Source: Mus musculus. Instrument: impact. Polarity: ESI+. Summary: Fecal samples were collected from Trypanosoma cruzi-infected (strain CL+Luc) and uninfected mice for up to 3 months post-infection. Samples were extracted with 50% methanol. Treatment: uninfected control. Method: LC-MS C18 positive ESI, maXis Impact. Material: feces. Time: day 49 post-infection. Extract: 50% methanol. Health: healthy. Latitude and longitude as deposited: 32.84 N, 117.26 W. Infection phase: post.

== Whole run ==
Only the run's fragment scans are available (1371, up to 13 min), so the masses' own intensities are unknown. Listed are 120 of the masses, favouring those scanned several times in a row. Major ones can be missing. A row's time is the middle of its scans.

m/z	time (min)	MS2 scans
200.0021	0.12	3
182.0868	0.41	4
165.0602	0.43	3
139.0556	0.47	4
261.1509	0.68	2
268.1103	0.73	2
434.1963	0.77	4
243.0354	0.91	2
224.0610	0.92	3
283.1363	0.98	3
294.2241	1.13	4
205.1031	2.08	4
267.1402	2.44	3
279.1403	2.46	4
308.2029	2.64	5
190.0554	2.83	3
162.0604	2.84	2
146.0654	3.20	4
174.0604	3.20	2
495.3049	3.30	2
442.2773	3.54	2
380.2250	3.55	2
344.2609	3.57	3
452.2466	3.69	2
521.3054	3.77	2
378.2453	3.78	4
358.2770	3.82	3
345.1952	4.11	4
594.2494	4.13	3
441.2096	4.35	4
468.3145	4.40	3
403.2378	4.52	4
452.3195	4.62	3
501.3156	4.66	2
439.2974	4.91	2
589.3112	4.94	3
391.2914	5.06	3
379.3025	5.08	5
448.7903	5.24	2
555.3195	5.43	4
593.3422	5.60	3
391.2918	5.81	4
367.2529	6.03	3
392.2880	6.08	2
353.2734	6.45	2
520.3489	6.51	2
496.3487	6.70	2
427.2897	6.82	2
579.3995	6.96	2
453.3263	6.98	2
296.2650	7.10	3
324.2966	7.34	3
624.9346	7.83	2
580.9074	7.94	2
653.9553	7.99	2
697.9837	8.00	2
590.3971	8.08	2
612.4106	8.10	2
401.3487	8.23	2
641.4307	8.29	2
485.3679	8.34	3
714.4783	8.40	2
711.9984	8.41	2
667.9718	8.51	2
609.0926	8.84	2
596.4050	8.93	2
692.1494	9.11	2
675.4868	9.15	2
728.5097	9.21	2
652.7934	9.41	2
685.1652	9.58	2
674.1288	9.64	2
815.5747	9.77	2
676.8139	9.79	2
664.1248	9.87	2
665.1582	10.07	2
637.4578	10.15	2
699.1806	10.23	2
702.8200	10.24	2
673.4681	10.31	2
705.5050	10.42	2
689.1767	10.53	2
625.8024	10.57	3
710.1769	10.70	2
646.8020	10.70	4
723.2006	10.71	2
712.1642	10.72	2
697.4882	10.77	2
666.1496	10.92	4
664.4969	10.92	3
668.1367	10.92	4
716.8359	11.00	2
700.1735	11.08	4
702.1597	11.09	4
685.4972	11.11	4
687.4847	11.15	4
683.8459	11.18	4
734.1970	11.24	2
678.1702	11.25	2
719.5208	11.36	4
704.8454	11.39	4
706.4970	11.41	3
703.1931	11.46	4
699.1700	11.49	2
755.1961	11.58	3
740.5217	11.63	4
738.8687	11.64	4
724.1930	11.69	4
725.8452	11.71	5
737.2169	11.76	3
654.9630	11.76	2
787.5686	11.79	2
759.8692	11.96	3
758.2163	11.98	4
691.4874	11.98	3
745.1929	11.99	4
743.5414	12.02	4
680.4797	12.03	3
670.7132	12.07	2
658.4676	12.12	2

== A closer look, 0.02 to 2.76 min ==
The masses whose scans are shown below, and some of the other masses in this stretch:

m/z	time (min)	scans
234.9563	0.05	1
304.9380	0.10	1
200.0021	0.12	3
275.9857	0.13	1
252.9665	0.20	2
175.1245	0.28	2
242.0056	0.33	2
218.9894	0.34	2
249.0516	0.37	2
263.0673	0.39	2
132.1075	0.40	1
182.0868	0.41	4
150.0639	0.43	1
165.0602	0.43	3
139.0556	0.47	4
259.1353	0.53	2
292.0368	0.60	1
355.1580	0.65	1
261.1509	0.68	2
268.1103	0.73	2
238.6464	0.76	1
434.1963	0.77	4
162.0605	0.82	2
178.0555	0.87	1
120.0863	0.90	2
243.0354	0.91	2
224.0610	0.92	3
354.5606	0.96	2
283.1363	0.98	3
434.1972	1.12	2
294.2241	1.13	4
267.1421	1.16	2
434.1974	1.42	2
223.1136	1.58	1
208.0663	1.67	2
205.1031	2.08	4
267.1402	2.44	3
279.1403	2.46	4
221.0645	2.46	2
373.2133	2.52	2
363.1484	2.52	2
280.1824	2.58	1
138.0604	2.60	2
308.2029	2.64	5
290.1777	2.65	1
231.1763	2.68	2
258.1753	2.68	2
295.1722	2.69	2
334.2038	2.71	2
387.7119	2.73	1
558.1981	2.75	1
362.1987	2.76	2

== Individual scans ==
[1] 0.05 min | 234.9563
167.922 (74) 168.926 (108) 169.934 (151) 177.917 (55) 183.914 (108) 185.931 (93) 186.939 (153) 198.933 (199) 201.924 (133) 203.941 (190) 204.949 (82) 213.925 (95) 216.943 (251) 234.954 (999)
Reads as inorganic or metal-containing ion. (p = 0.80)

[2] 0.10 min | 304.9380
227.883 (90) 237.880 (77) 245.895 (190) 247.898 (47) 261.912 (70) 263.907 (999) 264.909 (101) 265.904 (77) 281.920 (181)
Reads as inorganic or metal-containing ion. (p = 0.80)

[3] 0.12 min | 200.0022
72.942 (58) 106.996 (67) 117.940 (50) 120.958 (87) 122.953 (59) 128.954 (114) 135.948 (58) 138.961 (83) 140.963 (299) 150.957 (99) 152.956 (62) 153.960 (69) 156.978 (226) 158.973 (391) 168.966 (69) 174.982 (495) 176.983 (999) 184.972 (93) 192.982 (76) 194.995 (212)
Reads as inorganic or metal-containing ion. (p = 0.80)

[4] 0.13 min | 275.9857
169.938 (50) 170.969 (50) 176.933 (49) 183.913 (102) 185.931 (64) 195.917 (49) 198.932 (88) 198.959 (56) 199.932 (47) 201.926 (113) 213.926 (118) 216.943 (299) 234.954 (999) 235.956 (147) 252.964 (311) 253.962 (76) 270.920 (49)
Reads as inorganic or metal-containing ion. (p = 0.80)

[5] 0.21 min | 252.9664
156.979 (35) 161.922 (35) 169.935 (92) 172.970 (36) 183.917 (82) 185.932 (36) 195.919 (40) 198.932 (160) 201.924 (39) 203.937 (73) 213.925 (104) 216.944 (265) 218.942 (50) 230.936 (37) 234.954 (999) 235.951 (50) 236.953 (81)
Reads as inorganic or metal-containing ion. (p = 0.80)

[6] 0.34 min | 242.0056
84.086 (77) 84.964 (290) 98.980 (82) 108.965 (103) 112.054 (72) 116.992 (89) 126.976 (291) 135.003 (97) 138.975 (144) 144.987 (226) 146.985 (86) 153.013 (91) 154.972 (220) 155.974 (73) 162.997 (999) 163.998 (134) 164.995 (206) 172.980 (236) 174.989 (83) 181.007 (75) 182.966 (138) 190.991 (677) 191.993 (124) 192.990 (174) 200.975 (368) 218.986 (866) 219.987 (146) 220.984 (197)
Reads as inorganic or metal-containing ion. (p = 0.80)

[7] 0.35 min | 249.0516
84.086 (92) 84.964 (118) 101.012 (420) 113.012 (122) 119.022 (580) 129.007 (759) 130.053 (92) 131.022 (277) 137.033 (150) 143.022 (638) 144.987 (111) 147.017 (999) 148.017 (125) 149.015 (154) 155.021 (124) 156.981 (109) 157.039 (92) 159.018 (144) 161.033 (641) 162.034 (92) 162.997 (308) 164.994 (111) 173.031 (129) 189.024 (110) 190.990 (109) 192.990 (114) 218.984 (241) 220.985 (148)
Probably not a sample metabolite as such: calcium adduct ion, CaC11H14N2Cl+. (p = 0.58)

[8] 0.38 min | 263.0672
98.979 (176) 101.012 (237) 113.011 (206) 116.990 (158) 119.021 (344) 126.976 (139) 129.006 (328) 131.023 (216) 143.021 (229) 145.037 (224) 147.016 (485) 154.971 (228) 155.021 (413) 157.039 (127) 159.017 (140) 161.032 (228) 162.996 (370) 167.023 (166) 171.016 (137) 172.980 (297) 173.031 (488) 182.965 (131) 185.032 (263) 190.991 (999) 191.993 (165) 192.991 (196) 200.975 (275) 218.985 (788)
Mass differences fit C5H8O4 to 131.023.

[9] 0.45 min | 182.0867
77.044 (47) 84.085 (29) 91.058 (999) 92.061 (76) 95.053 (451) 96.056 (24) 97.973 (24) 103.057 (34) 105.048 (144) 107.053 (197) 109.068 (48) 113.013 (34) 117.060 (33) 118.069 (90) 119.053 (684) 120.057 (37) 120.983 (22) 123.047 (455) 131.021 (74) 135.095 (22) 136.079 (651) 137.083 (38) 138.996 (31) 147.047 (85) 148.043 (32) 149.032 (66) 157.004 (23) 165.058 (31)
Tentative formulas, best first: C6H16NO3S+ 0.47.

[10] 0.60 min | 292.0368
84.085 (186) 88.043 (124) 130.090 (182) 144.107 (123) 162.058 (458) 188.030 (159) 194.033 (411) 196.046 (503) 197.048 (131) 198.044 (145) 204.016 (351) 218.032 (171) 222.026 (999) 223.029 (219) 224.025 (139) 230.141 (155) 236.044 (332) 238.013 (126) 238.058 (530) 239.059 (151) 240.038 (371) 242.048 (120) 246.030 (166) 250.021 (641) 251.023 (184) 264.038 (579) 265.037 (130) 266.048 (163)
Reads as metal adduct ion. (p = 0.74)

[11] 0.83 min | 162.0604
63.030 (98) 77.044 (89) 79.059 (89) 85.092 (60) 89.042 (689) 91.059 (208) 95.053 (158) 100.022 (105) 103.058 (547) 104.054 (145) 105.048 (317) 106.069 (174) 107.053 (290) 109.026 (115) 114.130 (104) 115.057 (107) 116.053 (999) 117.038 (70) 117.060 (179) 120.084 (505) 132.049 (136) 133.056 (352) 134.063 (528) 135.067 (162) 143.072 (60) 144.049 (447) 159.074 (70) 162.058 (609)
Likely formula C6H11NO2S ([M+H]+, ion C6H12NO2S+). (p = 0.83).
Peak formulas, by exact mass: 89.042 = C4H9S+ (loss of C2H3NO2); 91.059 = C4H11S+ (loss of C2HNO2); 100.022 = C4H6NS+ (loss of C2H6O2); 103.058 = C5H11S+ (loss of CHNO2); 104.054 = C4H10NS+ (loss of C2H2O2); 106.069 = C4H12NS+ (loss of C2O2); 107.053 = C4H11OS+ (loss of C2HNO); 116.053 = C5H10NS+ (loss of CH2O2); 117.038 = C5H9OS+ (loss of CH3NO); 132.049 = C5H10NOS+ (loss of CH2O); 134.063 = C5H12NOS+ (loss of CO); 144.049 = C6H10NOS+ (loss of H2O); 162.058 = C6H12NO2S+ (precursor)

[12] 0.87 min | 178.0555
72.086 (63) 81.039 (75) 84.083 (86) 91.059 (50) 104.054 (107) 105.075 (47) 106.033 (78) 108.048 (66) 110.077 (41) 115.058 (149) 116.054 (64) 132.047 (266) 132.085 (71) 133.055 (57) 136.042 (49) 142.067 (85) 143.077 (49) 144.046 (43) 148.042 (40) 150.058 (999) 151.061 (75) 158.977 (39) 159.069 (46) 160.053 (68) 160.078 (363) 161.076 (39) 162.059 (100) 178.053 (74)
[M+H]+ of C6H11NO3S; best candidate, uncertain: N-formyl-l-methionine, CSCCC(NC=O)C(=O)O. (p = 0.60).
Peak formulas, by exact mass: 91.059 = C4H11S+ (loss of C2HNO3); 104.054 = C4H10NS+ (loss of C2H2O3); 106.033 = C3H8NOS+ (loss of C3H4O2); 108.048 = C3H10NOS+ (loss of C3H2O2); 116.054 = C5H10NS+ (loss of CH2O3); 132.047 = C5H10NOS+ (loss of CH2O2); 150.058 = C5H12NO2S+ (loss of CO); 178.053 = C6H12NO3S+ (precursor)
Ranked candidates for C6H11NO3S [M+H]+: N-formyl-l-methionine, CSCCC(NC=O)C(=O)O: 0.60; something else: 0.40

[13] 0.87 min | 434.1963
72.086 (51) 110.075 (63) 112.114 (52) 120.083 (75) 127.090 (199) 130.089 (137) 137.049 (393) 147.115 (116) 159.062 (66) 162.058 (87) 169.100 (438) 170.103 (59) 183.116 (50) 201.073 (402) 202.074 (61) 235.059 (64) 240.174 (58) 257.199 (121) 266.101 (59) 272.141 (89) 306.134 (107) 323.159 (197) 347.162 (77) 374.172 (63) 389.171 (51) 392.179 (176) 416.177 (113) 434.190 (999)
Mass differences fit C6H10O5 to 272.141. By mass alone: 112.114 C7H14N+.

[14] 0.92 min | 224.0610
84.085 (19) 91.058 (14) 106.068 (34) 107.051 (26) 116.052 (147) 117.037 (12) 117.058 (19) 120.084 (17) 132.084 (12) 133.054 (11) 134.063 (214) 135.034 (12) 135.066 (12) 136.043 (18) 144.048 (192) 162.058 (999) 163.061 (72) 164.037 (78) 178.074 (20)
Unassigned.

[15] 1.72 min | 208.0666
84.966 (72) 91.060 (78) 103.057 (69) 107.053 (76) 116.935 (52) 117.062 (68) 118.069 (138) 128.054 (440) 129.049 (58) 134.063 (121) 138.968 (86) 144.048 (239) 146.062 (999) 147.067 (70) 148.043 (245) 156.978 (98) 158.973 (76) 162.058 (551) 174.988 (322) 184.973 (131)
Ion formula probably C7H14NO4S+. A better scan would help confirm this.

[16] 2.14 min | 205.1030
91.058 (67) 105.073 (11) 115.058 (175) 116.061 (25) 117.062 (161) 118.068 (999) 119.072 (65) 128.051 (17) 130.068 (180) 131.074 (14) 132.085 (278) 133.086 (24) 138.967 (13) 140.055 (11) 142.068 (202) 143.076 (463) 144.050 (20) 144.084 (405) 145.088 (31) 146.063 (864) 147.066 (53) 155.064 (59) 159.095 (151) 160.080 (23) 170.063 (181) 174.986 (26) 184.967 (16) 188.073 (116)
Tentative formulas, best first: C8H17N2O2S+ 0.61. If right, neutral C8H16N2O2S, [M+H]+. Assuming C8H17N2O2S+: peaks explained: 170.063 C8H12NOS+, 159.095 C7H15N2S+, 155.064 C7H11N2S+, 146.063 C6H12NOS+, 144.084 C7H14NS+, 142.068 C7H12NS+, 132.085 C6H14NS+, 130.068 C6H12NS+, 118.068 C5H12NS+, 115.058 C6H11S+, 91.058 C4H11S+.

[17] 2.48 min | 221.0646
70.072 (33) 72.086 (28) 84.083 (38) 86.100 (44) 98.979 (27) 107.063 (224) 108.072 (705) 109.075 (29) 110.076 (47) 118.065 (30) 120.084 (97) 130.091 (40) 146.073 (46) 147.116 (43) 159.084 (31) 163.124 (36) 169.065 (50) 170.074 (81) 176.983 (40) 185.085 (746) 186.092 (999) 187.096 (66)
Ion formula probably C9H15Cl2N2+. (p = 0.75).
Peak formulas, by exact mass: 107.063 = C5H12Cl+; 146.073 = C7H13ClN+ (loss of C2H2ClN); 170.074 = C9H13ClN+ (loss of H2ClN); 185.085 = C9H14ClN2+ (loss of HCl)

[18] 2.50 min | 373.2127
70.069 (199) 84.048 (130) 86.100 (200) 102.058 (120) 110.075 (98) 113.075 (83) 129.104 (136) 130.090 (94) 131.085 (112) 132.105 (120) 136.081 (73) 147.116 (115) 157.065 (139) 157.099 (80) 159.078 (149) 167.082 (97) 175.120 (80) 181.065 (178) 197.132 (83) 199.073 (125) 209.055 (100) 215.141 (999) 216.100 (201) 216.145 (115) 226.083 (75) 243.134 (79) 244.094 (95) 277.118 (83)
By mass alone: 129.104 C6H13N2O+.

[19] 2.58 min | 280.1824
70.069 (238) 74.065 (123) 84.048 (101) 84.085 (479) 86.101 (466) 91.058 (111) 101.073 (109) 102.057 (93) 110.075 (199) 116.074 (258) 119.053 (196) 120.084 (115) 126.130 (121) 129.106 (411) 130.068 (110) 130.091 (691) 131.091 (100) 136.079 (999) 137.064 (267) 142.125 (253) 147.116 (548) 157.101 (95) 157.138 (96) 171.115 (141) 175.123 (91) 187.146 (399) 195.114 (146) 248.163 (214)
By mass alone: 126.130 C8H16N+, 101.073 C4H9N2O+.

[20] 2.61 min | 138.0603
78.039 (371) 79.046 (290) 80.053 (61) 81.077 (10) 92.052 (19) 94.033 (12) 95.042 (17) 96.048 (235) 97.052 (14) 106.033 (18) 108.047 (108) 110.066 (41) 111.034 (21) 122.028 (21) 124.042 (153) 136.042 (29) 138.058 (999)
Mass differences fit CO to 110.066, C2H4O2 to 78.039.

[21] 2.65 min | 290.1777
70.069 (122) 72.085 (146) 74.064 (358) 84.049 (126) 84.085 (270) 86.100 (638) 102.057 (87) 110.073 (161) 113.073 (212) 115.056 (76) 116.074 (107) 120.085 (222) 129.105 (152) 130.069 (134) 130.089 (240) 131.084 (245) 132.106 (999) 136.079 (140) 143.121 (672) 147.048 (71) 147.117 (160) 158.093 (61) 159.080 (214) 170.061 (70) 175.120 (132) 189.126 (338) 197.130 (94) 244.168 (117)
By mass alone: 115.056 C9H7+, 113.073 C5H9N2O+, 102.057 C4H8NO2+.

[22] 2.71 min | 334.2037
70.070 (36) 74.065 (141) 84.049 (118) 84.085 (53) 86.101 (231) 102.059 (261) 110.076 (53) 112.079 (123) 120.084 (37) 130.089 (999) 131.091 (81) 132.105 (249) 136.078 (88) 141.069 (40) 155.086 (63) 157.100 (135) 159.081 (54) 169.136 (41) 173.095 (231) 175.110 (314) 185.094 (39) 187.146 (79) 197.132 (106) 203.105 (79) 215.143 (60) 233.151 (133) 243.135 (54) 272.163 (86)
Ion formula probably C16H32NO4S+. The call may need more than this one scan. Some main peaks are unassigned, so the spectrum may be mixed.

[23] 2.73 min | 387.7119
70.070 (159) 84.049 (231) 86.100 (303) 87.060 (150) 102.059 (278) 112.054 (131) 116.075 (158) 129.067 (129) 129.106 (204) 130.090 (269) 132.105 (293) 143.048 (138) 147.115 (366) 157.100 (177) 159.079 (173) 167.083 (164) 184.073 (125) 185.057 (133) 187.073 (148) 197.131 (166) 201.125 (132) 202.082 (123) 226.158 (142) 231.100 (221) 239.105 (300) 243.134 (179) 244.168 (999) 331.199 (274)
Unassigned.

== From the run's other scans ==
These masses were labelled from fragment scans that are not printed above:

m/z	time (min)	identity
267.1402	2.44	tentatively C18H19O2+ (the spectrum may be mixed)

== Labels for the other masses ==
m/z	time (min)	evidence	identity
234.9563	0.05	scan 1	probably an inorganic or metal-containing ion
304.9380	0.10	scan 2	probably an inorganic or metal-containing ion
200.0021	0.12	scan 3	probably an inorganic or metal-containing ion
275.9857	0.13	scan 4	probably an inorganic or metal-containing ion
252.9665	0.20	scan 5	probably an inorganic or metal-containing ion
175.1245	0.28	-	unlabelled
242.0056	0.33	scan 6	probably an inorganic or metal-containing ion
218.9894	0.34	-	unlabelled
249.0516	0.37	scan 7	probably a calcium adduct ion
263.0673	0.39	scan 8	unlabelled
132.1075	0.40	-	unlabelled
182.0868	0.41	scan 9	unlabelled
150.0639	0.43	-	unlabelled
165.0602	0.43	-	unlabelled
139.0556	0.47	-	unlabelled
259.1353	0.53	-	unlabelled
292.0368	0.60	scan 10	probably a metal adduct ion
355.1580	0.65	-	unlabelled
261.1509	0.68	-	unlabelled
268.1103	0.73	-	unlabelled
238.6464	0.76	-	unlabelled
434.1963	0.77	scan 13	unlabelled
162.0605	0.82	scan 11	probably C6H11NO2S [M+H]+
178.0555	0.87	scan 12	tentatively N-formyl-l-methionine, C6H11NO3S [M+H]+
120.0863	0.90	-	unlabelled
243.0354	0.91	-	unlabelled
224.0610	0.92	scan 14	unlabelled
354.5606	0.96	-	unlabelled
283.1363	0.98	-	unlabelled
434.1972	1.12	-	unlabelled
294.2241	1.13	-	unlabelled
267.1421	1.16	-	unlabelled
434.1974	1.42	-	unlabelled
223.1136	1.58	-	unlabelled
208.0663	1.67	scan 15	tentatively C7H14NO4S+
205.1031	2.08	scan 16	unlabelled
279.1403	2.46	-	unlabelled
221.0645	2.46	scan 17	tentatively C9H15Cl2N2+
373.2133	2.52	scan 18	unlabelled
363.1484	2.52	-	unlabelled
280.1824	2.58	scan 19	unlabelled
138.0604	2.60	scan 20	unlabelled
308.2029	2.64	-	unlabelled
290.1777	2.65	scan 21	unlabelled
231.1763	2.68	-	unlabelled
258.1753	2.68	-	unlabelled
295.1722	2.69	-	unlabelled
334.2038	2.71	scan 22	tentatively C16H32NO4S+ (the spectrum may be mixed)
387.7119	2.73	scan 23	unlabelled
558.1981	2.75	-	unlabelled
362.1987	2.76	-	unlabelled